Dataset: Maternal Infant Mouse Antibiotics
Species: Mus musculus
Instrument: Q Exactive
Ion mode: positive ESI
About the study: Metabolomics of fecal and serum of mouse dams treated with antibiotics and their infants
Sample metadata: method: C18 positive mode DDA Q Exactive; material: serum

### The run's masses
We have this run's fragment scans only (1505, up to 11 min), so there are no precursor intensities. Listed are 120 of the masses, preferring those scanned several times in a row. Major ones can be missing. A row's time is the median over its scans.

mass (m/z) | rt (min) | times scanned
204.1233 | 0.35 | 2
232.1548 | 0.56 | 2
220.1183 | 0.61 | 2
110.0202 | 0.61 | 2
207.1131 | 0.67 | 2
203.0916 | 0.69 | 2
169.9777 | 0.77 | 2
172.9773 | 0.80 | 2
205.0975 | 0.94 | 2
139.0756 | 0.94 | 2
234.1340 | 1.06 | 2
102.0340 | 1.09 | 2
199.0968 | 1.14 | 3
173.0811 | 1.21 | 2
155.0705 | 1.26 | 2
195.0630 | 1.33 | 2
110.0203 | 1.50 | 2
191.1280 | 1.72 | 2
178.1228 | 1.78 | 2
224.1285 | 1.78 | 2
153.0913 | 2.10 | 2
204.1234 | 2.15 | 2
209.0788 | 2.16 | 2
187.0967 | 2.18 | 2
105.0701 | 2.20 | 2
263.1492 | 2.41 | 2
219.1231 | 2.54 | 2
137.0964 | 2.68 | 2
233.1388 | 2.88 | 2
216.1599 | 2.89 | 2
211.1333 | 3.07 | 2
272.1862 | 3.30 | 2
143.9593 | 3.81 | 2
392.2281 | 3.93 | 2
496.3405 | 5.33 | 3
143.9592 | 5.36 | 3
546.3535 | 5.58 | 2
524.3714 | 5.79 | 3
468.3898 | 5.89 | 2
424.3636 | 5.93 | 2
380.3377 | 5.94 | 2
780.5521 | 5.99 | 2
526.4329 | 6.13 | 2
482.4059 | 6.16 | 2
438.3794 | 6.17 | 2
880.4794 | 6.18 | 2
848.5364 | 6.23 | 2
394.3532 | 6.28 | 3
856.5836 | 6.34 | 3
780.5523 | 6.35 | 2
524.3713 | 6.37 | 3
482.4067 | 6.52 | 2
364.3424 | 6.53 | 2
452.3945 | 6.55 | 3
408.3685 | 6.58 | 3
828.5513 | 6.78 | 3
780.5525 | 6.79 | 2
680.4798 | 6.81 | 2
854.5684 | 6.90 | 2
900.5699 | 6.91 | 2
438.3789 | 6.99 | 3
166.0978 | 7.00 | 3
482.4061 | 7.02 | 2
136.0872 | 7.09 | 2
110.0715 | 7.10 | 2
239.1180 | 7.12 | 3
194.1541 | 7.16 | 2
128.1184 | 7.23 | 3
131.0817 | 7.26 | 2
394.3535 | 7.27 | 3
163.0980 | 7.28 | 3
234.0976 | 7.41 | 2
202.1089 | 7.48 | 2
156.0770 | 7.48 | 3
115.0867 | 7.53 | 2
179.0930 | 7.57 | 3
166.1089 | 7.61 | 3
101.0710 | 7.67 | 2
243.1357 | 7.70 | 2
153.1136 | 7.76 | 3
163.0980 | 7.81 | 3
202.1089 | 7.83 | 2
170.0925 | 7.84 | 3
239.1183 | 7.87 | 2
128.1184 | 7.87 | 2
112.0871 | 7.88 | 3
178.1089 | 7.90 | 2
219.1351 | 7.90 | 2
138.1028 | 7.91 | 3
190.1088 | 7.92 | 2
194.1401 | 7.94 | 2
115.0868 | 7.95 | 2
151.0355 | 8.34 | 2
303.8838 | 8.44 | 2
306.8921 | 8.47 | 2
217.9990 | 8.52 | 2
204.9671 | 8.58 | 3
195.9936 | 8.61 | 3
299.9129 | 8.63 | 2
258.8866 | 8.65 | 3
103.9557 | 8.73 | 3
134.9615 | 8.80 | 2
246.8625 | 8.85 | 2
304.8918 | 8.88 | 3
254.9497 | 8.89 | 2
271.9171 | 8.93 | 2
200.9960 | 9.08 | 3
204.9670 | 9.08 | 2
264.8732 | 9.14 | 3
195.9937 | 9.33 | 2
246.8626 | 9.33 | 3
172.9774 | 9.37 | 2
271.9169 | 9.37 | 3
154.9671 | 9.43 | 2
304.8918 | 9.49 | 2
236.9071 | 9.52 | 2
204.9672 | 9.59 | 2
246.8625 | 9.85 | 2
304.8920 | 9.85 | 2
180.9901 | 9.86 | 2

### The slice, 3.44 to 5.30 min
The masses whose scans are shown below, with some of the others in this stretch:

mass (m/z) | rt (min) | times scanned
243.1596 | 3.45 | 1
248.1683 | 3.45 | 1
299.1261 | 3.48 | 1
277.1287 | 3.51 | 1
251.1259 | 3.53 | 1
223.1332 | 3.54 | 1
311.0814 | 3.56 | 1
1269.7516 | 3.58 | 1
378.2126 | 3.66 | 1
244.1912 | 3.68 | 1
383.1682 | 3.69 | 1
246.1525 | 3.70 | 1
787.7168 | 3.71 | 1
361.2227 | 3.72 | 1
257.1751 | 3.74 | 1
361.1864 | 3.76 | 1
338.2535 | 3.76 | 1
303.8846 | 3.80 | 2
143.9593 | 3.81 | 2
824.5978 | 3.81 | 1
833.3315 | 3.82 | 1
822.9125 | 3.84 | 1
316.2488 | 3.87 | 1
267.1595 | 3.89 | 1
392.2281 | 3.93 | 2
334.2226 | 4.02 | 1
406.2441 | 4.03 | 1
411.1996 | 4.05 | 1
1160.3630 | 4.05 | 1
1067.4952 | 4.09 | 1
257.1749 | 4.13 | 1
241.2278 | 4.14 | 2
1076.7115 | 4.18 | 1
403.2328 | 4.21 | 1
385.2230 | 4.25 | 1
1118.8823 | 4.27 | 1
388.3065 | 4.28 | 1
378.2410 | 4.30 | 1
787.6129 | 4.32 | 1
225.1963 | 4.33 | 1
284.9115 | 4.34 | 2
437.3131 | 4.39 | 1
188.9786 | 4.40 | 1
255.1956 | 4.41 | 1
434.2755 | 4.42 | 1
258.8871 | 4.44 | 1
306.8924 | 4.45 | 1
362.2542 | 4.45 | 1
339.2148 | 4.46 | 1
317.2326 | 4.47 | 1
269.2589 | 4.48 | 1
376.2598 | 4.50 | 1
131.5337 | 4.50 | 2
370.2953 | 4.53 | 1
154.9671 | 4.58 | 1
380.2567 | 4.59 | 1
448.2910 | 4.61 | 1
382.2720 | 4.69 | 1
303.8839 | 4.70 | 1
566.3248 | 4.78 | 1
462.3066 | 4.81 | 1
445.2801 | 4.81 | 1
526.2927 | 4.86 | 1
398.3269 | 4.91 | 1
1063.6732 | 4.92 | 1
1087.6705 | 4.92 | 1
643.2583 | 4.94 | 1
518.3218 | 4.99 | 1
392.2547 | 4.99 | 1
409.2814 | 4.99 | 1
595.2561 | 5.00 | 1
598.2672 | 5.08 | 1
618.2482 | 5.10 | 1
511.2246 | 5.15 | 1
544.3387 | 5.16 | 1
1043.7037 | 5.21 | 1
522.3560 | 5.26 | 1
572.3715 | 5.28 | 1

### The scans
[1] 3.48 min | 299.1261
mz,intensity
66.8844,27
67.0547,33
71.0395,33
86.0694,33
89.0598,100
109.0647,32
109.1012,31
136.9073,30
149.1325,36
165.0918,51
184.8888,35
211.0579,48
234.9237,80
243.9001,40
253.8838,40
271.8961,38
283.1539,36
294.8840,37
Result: Tentative composition C13H24KO5+. This ion alone may not settle the call.

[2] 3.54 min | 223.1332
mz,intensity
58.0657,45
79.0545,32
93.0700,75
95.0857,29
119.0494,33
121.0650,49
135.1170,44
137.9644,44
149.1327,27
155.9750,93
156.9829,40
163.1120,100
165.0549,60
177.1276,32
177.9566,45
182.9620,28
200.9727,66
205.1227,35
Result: C13H19O3+; most likely C13H18O3 as [M+H]+. No structure assigned. (p = 0.78).
Annotated peaks: 205.1227 = C13H17O2+; 177.1276 = C12H17O+; 165.0549 = C9H9O3+; 163.1120 = C11H15O+; 149.1327 = C11H17+; 135.1170 = C10H15+; 121.0650 = C8H9O+; 119.0494 = C8H7O+; 95.0857 = C7H11+; 93.0700 = C7H9+; 79.0545 = C6H7+

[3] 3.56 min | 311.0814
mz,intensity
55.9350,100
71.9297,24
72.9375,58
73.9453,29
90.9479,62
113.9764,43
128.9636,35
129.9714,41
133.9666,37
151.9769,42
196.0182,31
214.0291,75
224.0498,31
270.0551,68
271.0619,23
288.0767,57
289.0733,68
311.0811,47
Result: Reads as iron adduct ion (FeC13H21NO4+). (p = 0.80)

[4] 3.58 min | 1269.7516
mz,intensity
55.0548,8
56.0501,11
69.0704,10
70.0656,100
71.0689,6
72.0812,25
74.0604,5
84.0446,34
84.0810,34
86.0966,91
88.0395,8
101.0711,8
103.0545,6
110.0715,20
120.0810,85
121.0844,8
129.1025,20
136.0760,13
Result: By mass alone: 136.0760 C8H10NO+, 129.1025 C6H13N2O+, 120.0810 C8H10N+, 110.0715 C5H8N3+, 103.0545 C8H7+, 101.0711 C4H9N2O+, 88.0395 C3H6NO2+, 86.0966 C5H12N+, 84.0810 C5H10N+, 84.0446 C4H6NO+, 74.0604 C3H8NO+, 72.0812 C4H10N+, 70.0656 C4H8N+, 69.0704 C5H9+.

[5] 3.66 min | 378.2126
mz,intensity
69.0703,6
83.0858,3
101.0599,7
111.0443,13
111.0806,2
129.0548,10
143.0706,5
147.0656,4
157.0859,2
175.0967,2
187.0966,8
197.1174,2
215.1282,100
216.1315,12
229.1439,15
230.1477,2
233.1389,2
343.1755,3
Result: C17H32NO8+; most likely C17H28O8 as [M+NH4]+. No structure assigned. (p = 0.97).
Annotated peaks: 229.1439 = C12H21O4+; 215.1282 = C11H19O4+; 187.0966 = C9H15O4+; 143.0706 = C7H11O3+; 129.0548 = C6H9O3+; 111.0443 = C6H7O2+; 101.0599 = C5H9O2+; 69.0703 = C5H9+

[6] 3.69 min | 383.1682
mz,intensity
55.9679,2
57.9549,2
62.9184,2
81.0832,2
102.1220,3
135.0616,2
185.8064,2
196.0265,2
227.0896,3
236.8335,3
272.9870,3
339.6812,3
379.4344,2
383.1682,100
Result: Comes out with scan 5, and together they fit one molecule, C17H28O8, as [M+NH4]+ there and [M+Na]+ here. So this ion is probably C17H28NaO8+.

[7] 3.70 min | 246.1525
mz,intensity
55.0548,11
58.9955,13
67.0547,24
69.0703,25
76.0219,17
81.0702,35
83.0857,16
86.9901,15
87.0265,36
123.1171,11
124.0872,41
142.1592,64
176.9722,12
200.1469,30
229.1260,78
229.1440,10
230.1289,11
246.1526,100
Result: [M+H]+ of C12H23NO2S; best candidate, uncertain: 2-octyl-1,3-thiazolidine-4-carboxylic acid, CCCCCCCCC1NC(C(=O)O)CS1. (p = 0.68).
Structure candidates for C12H23NO2S [M+H]+, most likely first: 2-octyl-1,3-thiazolidine-4-carboxylic acid, CCCCCCCCC1NC(C(=O)O)CS1: 0.68; none of these: 0.32
Annotated peaks: 246.1526 = C12H24NO2S+ (precursor); 229.1260 = C12H21O2S+; 200.1469 = C11H22NS+; 142.1592 = C9H20N+; 123.1171 = C9H15+; 87.0265 = C4H7S+; 86.9901 = C3H3OS+; 83.0857 = C6H11+; 81.0702 = C6H9+; 76.0219 = C2H6NS+; 69.0703 = C5H9+; 67.0547 = C5H7+; 58.9955 = C2H3S+; 55.0548 = C4H7+

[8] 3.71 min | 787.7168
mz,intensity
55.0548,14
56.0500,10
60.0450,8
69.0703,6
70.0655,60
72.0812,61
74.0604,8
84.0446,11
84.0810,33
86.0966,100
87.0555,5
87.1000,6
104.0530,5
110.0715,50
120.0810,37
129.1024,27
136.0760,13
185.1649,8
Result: By mass alone: 136.0760 C8H10NO+, 129.1024 C6H13N2O+, 120.0810 C8H10N+, 110.0715 C5H8N3+, 87.0555 C3H7N2O+, 86.0966 C5H12N+, 84.0810 C5H10N+, 84.0446 C4H6NO+, 74.0604 C3H8NO+, 72.0812 C4H10N+, 70.0655 C4H8N+, 69.0703 C5H9+, 60.0450 C2H6NO+, 56.0500 C3H6N+, 55.0548 C4H7+.

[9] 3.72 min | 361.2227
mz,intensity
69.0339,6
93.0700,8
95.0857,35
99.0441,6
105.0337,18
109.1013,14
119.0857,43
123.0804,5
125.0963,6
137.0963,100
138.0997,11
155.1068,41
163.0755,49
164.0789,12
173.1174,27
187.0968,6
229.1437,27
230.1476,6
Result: Tentative composition C18H33O7+. This ion alone may not settle the call. (p = 0.73).
Annotated peaks: 229.1437 = C12H21O4+; 187.0968 = C9H15O4+; 173.1174 = C9H17O3+; 163.0755 = C10H11O2+; 155.1068 = C9H15O2+; 137.0963 = C9H13O+; 125.0963 = C8H13O+; 123.0804 = C8H11O+; 119.0857 = C9H11+; 109.1013 = C8H13+; 105.0337 = C7H5O+; 99.0441 = C5H7O2+; 95.0857 = C7H11+; 93.0700 = C7H9+; 69.0339 = C4H5O+

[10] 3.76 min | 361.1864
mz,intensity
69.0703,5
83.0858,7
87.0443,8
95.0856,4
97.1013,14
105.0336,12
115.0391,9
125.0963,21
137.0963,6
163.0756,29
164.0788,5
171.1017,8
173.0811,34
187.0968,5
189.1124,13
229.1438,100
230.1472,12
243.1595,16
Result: Tentative composition C17H29O8+. (p = 0.50).
Annotated peaks: 243.1595 = C13H23O4+; 229.1438 = C12H21O4+; 189.1124 = C9H17O4+; 187.0968 = C9H15O4+; 173.0811 = C8H13O4+; 171.1017 = C9H15O3+; 163.0756 = C10H11O2+; 137.0963 = C9H13O+; 125.0963 = C8H13O+; 115.0391 = C5H7O3+; 105.0336 = C7H5O+; 97.1013 = C7H13+; 95.0856 = C7H11+; 87.0443 = C4H7O2+; 83.0858 = C6H11+; 69.0703 = C5H9+

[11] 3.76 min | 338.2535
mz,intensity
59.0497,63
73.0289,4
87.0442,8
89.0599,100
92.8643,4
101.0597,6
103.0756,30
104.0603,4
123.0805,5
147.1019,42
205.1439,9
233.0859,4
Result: Tentative composition C16H36NO6+. (p = 0.72).
Annotated peaks: 205.1439 = C10H21O4+; 147.1019 = C7H15O3+; 123.0805 = C8H11O+; 103.0756 = C5H11O2+; 101.0597 = C5H9O2+; 89.0599 = C4H9O2+; 87.0442 = C4H7O2+; 59.0497 = C3H7O+

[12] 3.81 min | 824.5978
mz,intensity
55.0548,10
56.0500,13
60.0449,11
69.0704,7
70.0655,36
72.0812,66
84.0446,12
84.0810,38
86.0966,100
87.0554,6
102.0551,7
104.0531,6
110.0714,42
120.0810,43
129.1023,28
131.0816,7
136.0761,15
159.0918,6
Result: By mass alone: 159.0918 C10H11N2+, 136.0761 C8H10NO+, 131.0816 C5H11N2O2+, 129.1023 C6H13N2O+, 120.0810 C8H10N+, 110.0714 C5H8N3+, 102.0551 C4H8NO2+, 87.0554 C3H7N2O+, 86.0966 C5H12N+, 84.0810 C5H10N+, 84.0446 C4H6NO+, 72.0812 C4H10N+, 70.0655 C4H8N+, 69.0704 C5H9+, 60.0449 C2H6NO+, 56.0500 C3H6N+.

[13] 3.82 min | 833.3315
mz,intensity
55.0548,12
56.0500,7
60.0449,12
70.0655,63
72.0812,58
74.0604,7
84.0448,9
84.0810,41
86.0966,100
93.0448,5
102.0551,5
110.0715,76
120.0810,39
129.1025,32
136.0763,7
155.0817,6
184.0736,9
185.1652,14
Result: By mass alone: 155.0817 C7H11N2O2+, 136.0763 C8H10NO+, 129.1025 C6H13N2O+, 120.0810 C8H10N+, 110.0715 C5H8N3+, 93.0448 C5H5N2+, 86.0966 C5H12N+, 84.0810 C5H10N+, 84.0448 C4H6NO+, 74.0604 C3H8NO+, 72.0812 C4H10N+, 70.0655 C4H8N+, 60.0449 C2H6NO+, 56.0500 C3H6N+.

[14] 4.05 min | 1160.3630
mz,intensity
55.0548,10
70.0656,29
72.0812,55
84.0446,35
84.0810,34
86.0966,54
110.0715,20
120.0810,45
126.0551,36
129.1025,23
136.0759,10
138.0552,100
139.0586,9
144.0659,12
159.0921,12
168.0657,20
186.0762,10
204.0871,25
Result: By mass alone: 168.0657 C8H10NO3+, 159.0921 C10H11N2+, 144.0659 C6H10NO3+, 138.0552 C7H8NO2+, 136.0759 C8H10NO+, 129.1025 C6H13N2O+, 126.0551 C6H8NO2+, 120.0810 C8H10N+, 110.0715 C5H8N3+, 86.0966 C5H12N+, 84.0810 C5H10N+, 84.0446 C4H6NO+, 72.0812 C4H10N+, 70.0656 C4H8N+.

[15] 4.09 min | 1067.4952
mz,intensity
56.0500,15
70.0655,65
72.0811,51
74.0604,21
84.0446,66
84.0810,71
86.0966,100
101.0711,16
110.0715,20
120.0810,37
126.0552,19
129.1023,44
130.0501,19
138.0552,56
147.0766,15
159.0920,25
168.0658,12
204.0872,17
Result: By mass alone: 168.0658 C8H10NO3+, 159.0920 C10H11N2+, 147.0766 C5H11N2O3+, 138.0552 C7H8NO2+, 130.0501 C5H8NO3+, 129.1023 C6H13N2O+, 126.0552 C6H8NO2+, 120.0810 C8H10N+, 110.0715 C5H8N3+, 101.0711 C4H9N2O+, 86.0966 C5H12N+, 84.0810 C5H10N+, 84.0446 C4H6NO+, 74.0604 C3H8NO+, 72.0811 C4H10N+, 70.0655 C4H8N+, 56.0500 C3H6N+.

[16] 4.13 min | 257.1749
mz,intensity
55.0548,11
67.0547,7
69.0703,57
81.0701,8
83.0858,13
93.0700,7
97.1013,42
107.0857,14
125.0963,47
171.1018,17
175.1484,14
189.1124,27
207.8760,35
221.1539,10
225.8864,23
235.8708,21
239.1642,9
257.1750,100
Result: C14H25O4+; most likely C14H24O4 as [M+H]+. No structure assigned. (p = 0.83).
Structure candidates for C14H24O4 [M+H]+, most likely first: 1,7-dioxacyclohexadecane-8,16-dione, O=C1CCCCCCCC(=O)OCCCCCO1: 0.30; 3,3-dimethyl-1,5-dioxacyclotetradecane-6,14-dione, CC1(C)COC(=O)CCCCCCCC(=O)OC1: 0.24; none of these: 0.46
Annotated peaks: 257.1750 = C14H25O4+ (precursor); 239.1642 = C14H23O3+; 221.1539 = C14H21O2+; 189.1124 = C9H17O4+; 175.1484 = C13H19+; 171.1018 = C9H15O3+; 125.0963 = C8H13O+; 107.0857 = C8H11+; 97.1013 = C7H13+; 93.0700 = C7H9+; 83.0858 = C6H11+; 81.0701 = C6H9+; 69.0703 = C5H9+; 67.0547 = C5H7+; 55.0548 = C4H7+

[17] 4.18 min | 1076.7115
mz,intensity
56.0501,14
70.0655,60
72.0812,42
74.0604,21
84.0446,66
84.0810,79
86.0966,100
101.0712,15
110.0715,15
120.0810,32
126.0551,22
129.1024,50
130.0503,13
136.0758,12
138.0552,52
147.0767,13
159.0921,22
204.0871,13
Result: By mass alone: 159.0921 C10H11N2+, 147.0767 C5H11N2O3+, 138.0552 C7H8NO2+, 136.0758 C8H10NO+, 130.0503 C5H8NO3+, 129.1024 C6H13N2O+, 126.0551 C6H8NO2+, 120.0810 C8H10N+, 110.0715 C5H8N3+, 101.0712 C4H9N2O+, 86.0966 C5H12N+, 84.0810 C5H10N+, 84.0446 C4H6NO+, 74.0604 C3H8NO+, 72.0812 C4H10N+, 70.0655 C4H8N+.

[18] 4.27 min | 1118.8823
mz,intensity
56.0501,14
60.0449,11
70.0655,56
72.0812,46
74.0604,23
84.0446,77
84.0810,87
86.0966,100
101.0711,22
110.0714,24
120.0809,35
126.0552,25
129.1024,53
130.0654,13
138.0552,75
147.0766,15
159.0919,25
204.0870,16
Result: By mass alone: 159.0919 C10H11N2+, 147.0766 C5H11N2O3+, 138.0552 C7H8NO2+, 130.0654 C9H8N+, 129.1024 C6H13N2O+, 126.0552 C6H8NO2+, 120.0809 C8H10N+, 110.0714 C5H8N3+, 101.0711 C4H9N2O+, 86.0966 C5H12N+, 84.0810 C5H10N+, 84.0446 C4H6NO+, 74.0604 C3H8NO+, 72.0812 C4H10N+, 70.0655 C4H8N+, 60.0449 C2H6NO+.

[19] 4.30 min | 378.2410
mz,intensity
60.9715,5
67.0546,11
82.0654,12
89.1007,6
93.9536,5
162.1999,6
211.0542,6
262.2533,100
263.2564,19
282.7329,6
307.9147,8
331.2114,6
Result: Composition C18H37NO5P+; not identified further. Much of the strong signal is not assigned to this ion.

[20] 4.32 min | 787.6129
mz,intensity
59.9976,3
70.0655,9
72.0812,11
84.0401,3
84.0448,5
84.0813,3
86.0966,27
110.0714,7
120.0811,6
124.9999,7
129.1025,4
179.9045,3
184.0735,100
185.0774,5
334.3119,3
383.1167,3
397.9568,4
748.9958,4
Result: By mass alone: 120.0811 C8H10N+, 110.0714 C5H8N3+, 86.0966 C5H12N+, 72.0812 C4H10N+, 70.0655 C4H8N+.

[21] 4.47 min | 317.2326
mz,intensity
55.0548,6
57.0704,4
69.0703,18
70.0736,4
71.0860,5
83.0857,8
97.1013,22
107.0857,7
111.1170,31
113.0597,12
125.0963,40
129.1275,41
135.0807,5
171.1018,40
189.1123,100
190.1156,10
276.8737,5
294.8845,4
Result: C17H33O5+; most likely C17H32O5 as [M+H]+. No structure assigned. (p = 0.97).
Annotated peaks: 189.1123 = C9H17O4+; 171.1018 = C9H15O3+; 135.0807 = C9H11O+; 129.1275 = C8H17O+; 125.0963 = C8H13O+; 113.0597 = C6H9O2+; 111.1170 = C8H15+; 107.0857 = C8H11+; 97.1013 = C7H13+; 83.0857 = C6H11+; 71.0860 = C5H11+; 69.0703 = C5H9+; 55.0548 = C4H7+

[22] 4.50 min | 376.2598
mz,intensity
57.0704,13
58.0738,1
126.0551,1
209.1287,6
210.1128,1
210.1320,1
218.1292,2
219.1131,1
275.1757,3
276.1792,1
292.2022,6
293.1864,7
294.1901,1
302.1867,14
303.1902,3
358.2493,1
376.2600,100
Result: Composition C21H34N3O3+; not identified further. (p = 0.93).
Annotated peaks: 376.2600 = C21H34N3O3+ (precursor); 358.2493 = C21H32N3O2+; 302.1867 = C17H24N3O2+; 293.1864 = C16H25N2O3+; 292.2022 = C16H26N3O2+; 275.1757 = C16H23N2O2+; 219.1131 = C12H15N2O2+; 218.1292 = C12H16N3O+; 210.1128 = C11H16NO3+; 209.1287 = C11H17N2O2+; 126.0551 = C6H8NO2+; 57.0704 = C4H9+

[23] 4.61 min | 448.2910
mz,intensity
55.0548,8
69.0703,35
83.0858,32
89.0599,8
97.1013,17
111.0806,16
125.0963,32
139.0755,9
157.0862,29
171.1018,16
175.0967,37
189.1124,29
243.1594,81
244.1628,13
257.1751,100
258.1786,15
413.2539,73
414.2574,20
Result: C22H42NO8+; most likely C22H38O8 as [M+NH4]+. No structure assigned. (p = 0.99).
Structure candidates for C22H38O8 [M+NH4]+, most likely first: CC(C)(COC(=O)CCCCCCCC(=O)O)COC(=O)CCCCCCC(=O)O (in silico): 0.18; none of these: 0.82
Annotated peaks: 413.2539 = C22H37O7+; 257.1751 = C14H25O4+; 243.1594 = C13H23O4+; 189.1124 = C9H17O4+; 175.0967 = C8H15O4+; 171.1018 = C9H15O3+; 157.0862 = C8H13O3+; 139.0755 = C8H11O2+; 125.0963 = C8H13O+; 111.0806 = C7H11O+; 97.1013 = C7H13+; 89.0599 = C4H9O2+; 83.0858 = C6H11+; 69.0703 = C5H9+; 55.0548 = C4H7+

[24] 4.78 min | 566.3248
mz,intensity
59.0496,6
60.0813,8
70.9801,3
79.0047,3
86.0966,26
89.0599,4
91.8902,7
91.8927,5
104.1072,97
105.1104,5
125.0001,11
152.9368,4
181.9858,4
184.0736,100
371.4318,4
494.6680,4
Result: Composition C28H50NNaO7P+; not identified further. (p = 0.98).
Annotated peaks: 104.1072 = C5H14NO+; 86.0966 = C5H12N+; 60.0813 = C3H10N+; 59.0496 = C3H7O+

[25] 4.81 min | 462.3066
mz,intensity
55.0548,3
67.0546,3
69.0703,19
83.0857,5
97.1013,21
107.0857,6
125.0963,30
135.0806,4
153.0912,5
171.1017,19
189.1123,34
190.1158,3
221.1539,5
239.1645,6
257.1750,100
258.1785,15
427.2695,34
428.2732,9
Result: C23H44NO8+; most likely C23H40O8 as [M+NH4]+. No structure assigned. (p = 0.98).
Structure candidates for C23H40O8 [M+NH4]+, most likely first: CC(C)(COC(=O)CCCCCCCC(=O)O)COC(=O)CCCCCCCC(=O)O (in silico): 0.13; O=C(O)CCCCCCCC(=O)OCCCCCOC(=O)CCCCCCCC(=O)O (in silico): 0.03; none of these: 0.84
Annotated peaks: 427.2695 = C23H39O7+; 257.1750 = C14H25O4+; 239.1645 = C14H23O3+; 221.1539 = C14H21O2+; 189.1123 = C9H17O4+; 171.1017 = C9H15O3+; 153.0912 = C9H13O2+; 125.0963 = C8H13O+; 107.0857 = C8H11+; 97.1013 = C7H13+; 83.0857 = C6H11+; 69.0703 = C5H9+

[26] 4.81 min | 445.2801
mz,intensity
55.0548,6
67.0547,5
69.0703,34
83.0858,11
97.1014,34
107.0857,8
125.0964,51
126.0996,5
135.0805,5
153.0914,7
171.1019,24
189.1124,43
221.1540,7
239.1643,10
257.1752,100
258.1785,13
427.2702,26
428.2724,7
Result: Comes out with scan 25, and together they fit one molecule, C23H40O8, as [M+NH4]+ there and [M+H]+ here. The ion is then C23H41O8+.
Structure candidates for C23H40O8 [M+H]+, most likely first: CC(C)(COC(=O)CCCCCCCC(=O)O)COC(=O)CCCCCCCC(=O)O (in silico): 0.14; none of these: 0.86
Annotated peaks: 427.2702 = C23H39O7+; 257.1752 = C14H25O4+; 239.1643 = C14H23O3+; 221.1540 = C14H21O2+; 189.1124 = C9H17O4+; 171.1019 = C9H15O3+; 153.0914 = C9H13O2+; 135.0805 = C9H11O+; 125.0964 = C8H13O+; 107.0857 = C8H11+; 97.1014 = C7H13+; 83.0858 = C6H11+; 69.0703 = C5H9+; 67.0547 = C5H7+; 55.0548 = C4H7+

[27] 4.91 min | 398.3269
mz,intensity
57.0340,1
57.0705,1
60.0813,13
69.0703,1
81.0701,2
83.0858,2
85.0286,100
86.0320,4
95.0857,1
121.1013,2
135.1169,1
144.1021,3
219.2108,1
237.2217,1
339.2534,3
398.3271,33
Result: Composition C23H44NO4+; not identified further. (p = 1.00).
Annotated peaks: 398.3271 = C23H44NO4+ (precursor); 85.0286 = C4H5O2+; 60.0813 = C3H10N+

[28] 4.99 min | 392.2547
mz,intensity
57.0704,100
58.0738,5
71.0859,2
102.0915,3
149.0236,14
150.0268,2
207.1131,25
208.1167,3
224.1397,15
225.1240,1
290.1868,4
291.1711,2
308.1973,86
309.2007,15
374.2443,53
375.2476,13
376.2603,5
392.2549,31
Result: Tentative composition C21H34N3O4+. (p = 0.75).
Annotated peaks: 392.2549 = C21H34N3O4+ (precursor); 374.2443 = C21H32N3O3+; 308.1973 = C16H26N3O3+; 224.1397 = C11H18N3O2+; 207.1131 = C11H15N2O2+; 149.0236 = C8H5O3+; 57.0704 = C4H9+

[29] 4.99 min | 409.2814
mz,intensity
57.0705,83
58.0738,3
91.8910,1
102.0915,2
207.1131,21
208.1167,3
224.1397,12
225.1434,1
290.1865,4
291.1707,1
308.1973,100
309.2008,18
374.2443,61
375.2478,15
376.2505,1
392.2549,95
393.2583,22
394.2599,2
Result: Tentative composition C21H37N4O4+. (p = 0.57).
Annotated peaks: 392.2549 = C21H34N3O4+; 374.2443 = C21H32N3O3+; 308.1973 = C16H26N3O3+; 224.1397 = C11H18N3O2+; 207.1131 = C11H15N2O2+; 57.0705 = C4H9+

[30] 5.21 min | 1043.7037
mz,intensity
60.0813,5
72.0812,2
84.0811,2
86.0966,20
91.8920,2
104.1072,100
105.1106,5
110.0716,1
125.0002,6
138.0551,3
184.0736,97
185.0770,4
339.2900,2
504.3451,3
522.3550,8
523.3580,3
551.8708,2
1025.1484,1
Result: Composition C52H105N2O14P2+; not identified further. (p = 0.99).
Annotated peaks: 184.0736 = C5H15NO4P+; 125.0002 = C2H6O4P+; 104.1072 = C5H14NO+; 86.0966 = C5H12N+; 60.0813 = C3H10N+

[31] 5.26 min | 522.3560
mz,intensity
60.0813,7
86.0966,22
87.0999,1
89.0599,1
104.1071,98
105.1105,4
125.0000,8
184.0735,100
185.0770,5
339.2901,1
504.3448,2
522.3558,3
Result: lysophosphatidylcholine; LPC 18:1; C26H52NO7P; [M+H]+.
Annotated peaks: 522.3558 = C26H53NO7P+ (precursor); 184.0735 = C5H15NO4P+; 125.0000 = C2H6O4P+; 104.1071 = C5H14NO+; 86.0966 = C5H12N+; 60.0813 = C3H10N+

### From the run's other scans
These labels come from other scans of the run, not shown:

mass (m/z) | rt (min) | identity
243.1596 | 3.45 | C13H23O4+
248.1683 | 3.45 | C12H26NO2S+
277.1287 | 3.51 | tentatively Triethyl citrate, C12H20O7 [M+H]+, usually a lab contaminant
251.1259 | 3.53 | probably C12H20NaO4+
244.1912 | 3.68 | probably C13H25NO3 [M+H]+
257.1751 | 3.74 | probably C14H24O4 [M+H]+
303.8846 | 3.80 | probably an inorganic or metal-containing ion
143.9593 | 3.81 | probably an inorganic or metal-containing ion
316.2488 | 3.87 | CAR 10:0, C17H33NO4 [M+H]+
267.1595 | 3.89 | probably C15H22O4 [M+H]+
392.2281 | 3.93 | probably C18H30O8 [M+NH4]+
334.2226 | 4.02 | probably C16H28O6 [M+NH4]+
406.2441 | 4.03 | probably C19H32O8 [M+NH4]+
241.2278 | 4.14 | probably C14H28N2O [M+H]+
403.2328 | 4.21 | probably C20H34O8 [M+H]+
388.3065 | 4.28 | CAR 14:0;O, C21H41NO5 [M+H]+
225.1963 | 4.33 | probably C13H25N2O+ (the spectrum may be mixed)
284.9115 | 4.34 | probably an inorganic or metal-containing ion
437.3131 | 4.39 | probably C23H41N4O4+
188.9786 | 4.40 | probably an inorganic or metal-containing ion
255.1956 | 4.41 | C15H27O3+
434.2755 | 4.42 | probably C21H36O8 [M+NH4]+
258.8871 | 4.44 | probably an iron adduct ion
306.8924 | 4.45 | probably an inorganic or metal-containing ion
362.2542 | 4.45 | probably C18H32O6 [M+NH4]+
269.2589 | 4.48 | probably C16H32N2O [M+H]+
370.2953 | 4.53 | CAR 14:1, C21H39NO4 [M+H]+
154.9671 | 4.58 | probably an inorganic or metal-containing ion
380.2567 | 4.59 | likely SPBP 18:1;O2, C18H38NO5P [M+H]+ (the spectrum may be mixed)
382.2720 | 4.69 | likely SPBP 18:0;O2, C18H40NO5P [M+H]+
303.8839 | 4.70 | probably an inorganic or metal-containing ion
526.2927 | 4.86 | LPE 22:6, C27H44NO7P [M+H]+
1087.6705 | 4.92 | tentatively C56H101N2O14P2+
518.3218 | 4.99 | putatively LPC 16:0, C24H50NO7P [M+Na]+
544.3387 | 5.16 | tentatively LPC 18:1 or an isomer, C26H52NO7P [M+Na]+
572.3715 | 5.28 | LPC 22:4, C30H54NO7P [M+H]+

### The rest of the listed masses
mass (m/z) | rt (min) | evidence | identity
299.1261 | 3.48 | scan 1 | tentatively C13H24KO5+
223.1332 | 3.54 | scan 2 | probably C13H18O3 [M+H]+
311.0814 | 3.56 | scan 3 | probably an iron adduct ion
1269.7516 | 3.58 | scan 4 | no label
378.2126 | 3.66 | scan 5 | probably C17H28O8 [M+NH4]+
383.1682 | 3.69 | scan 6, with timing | probably [M+Na]+ of the molecule that gives 378.2126 (C17H28O8)
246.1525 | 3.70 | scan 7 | tentatively 2-octyl-1,3-thiazolidine-4-carboxylic acid, C12H23NO2S [M+H]+
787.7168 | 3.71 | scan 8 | no label
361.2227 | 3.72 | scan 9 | tentatively C18H33O7+
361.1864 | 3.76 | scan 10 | tentatively C17H29O8+
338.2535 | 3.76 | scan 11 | tentatively C16H36NO6+
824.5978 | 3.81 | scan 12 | no label
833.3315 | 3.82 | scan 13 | no label
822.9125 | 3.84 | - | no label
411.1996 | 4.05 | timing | probably [M+Na]+ of the molecule that gives 406.2441 (C19H32O8)
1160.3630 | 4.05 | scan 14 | no label
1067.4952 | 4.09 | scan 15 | no label
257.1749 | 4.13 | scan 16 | probably C14H24O4 [M+H]+
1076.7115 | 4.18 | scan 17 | no label
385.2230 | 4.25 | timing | probably [M+H-H2O]+ of the molecule that gives 403.2328 (C20H34O8)
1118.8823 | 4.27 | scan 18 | no label
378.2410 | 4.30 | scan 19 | probably C18H37NO5P+ (the spectrum may be mixed)
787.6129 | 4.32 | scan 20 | no label
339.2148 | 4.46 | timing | probably [M+Na]+ of the molecule that gives 317.2326 (C17H32O5)
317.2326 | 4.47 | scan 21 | probably C17H32O5 [M+H]+
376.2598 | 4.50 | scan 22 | C21H34N3O3+
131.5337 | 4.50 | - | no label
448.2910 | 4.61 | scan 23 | probably C22H38O8 [M+NH4]+
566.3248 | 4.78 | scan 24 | C28H50NNaO7P+
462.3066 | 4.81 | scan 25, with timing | probably [M+NH4]+ of the molecule that gives 445.2801 (C23H40O8)
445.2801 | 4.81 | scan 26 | probably C23H40O8 [M+H]+
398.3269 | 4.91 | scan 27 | C23H44NO4+
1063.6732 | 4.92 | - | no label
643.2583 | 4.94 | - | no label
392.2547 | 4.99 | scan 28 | tentatively C21H34N3O4+
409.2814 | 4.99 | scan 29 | tentatively C21H37N4O4+
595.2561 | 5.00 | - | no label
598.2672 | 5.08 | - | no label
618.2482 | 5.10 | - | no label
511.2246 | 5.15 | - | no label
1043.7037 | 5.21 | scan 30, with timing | probably [2M+H]+ of the molecule that gives 522.3560 (LPC 18:1)
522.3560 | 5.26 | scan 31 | LPC 18:1, C26H52NO7P [M+H]+

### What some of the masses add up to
- At 3.66 min, 2 masses probably come from one molecule, C17H28O8: 378.2126 [M+NH4]+ and 383.1682 [M+Na]+.
- At 4.03 min, 2 masses probably come from one molecule, C19H32O8: 406.2441 [M+NH4]+ and 411.1996 [M+Na]+.
- At 4.21 min, 2 masses probably come from one molecule, C20H34O8: 403.2328 [M+H]+ and 385.2230 [M+H-H2O]+.
- At 4.47 min, 2 masses probably come from one molecule, C17H32O5: 317.2326 [M+H]+ and 339.2148 [M+Na]+.
- At 4.81 min, 2 masses probably come from one molecule, C23H40O8: 445.2801 [M+H]+ and 462.3066 [M+NH4]+.
- At 5.26 min, 2 masses probably come from one molecule, LPC 18:1 (C26H52NO7P): 522.3560 [M+H]+ and 1043.7037 [2M+H]+.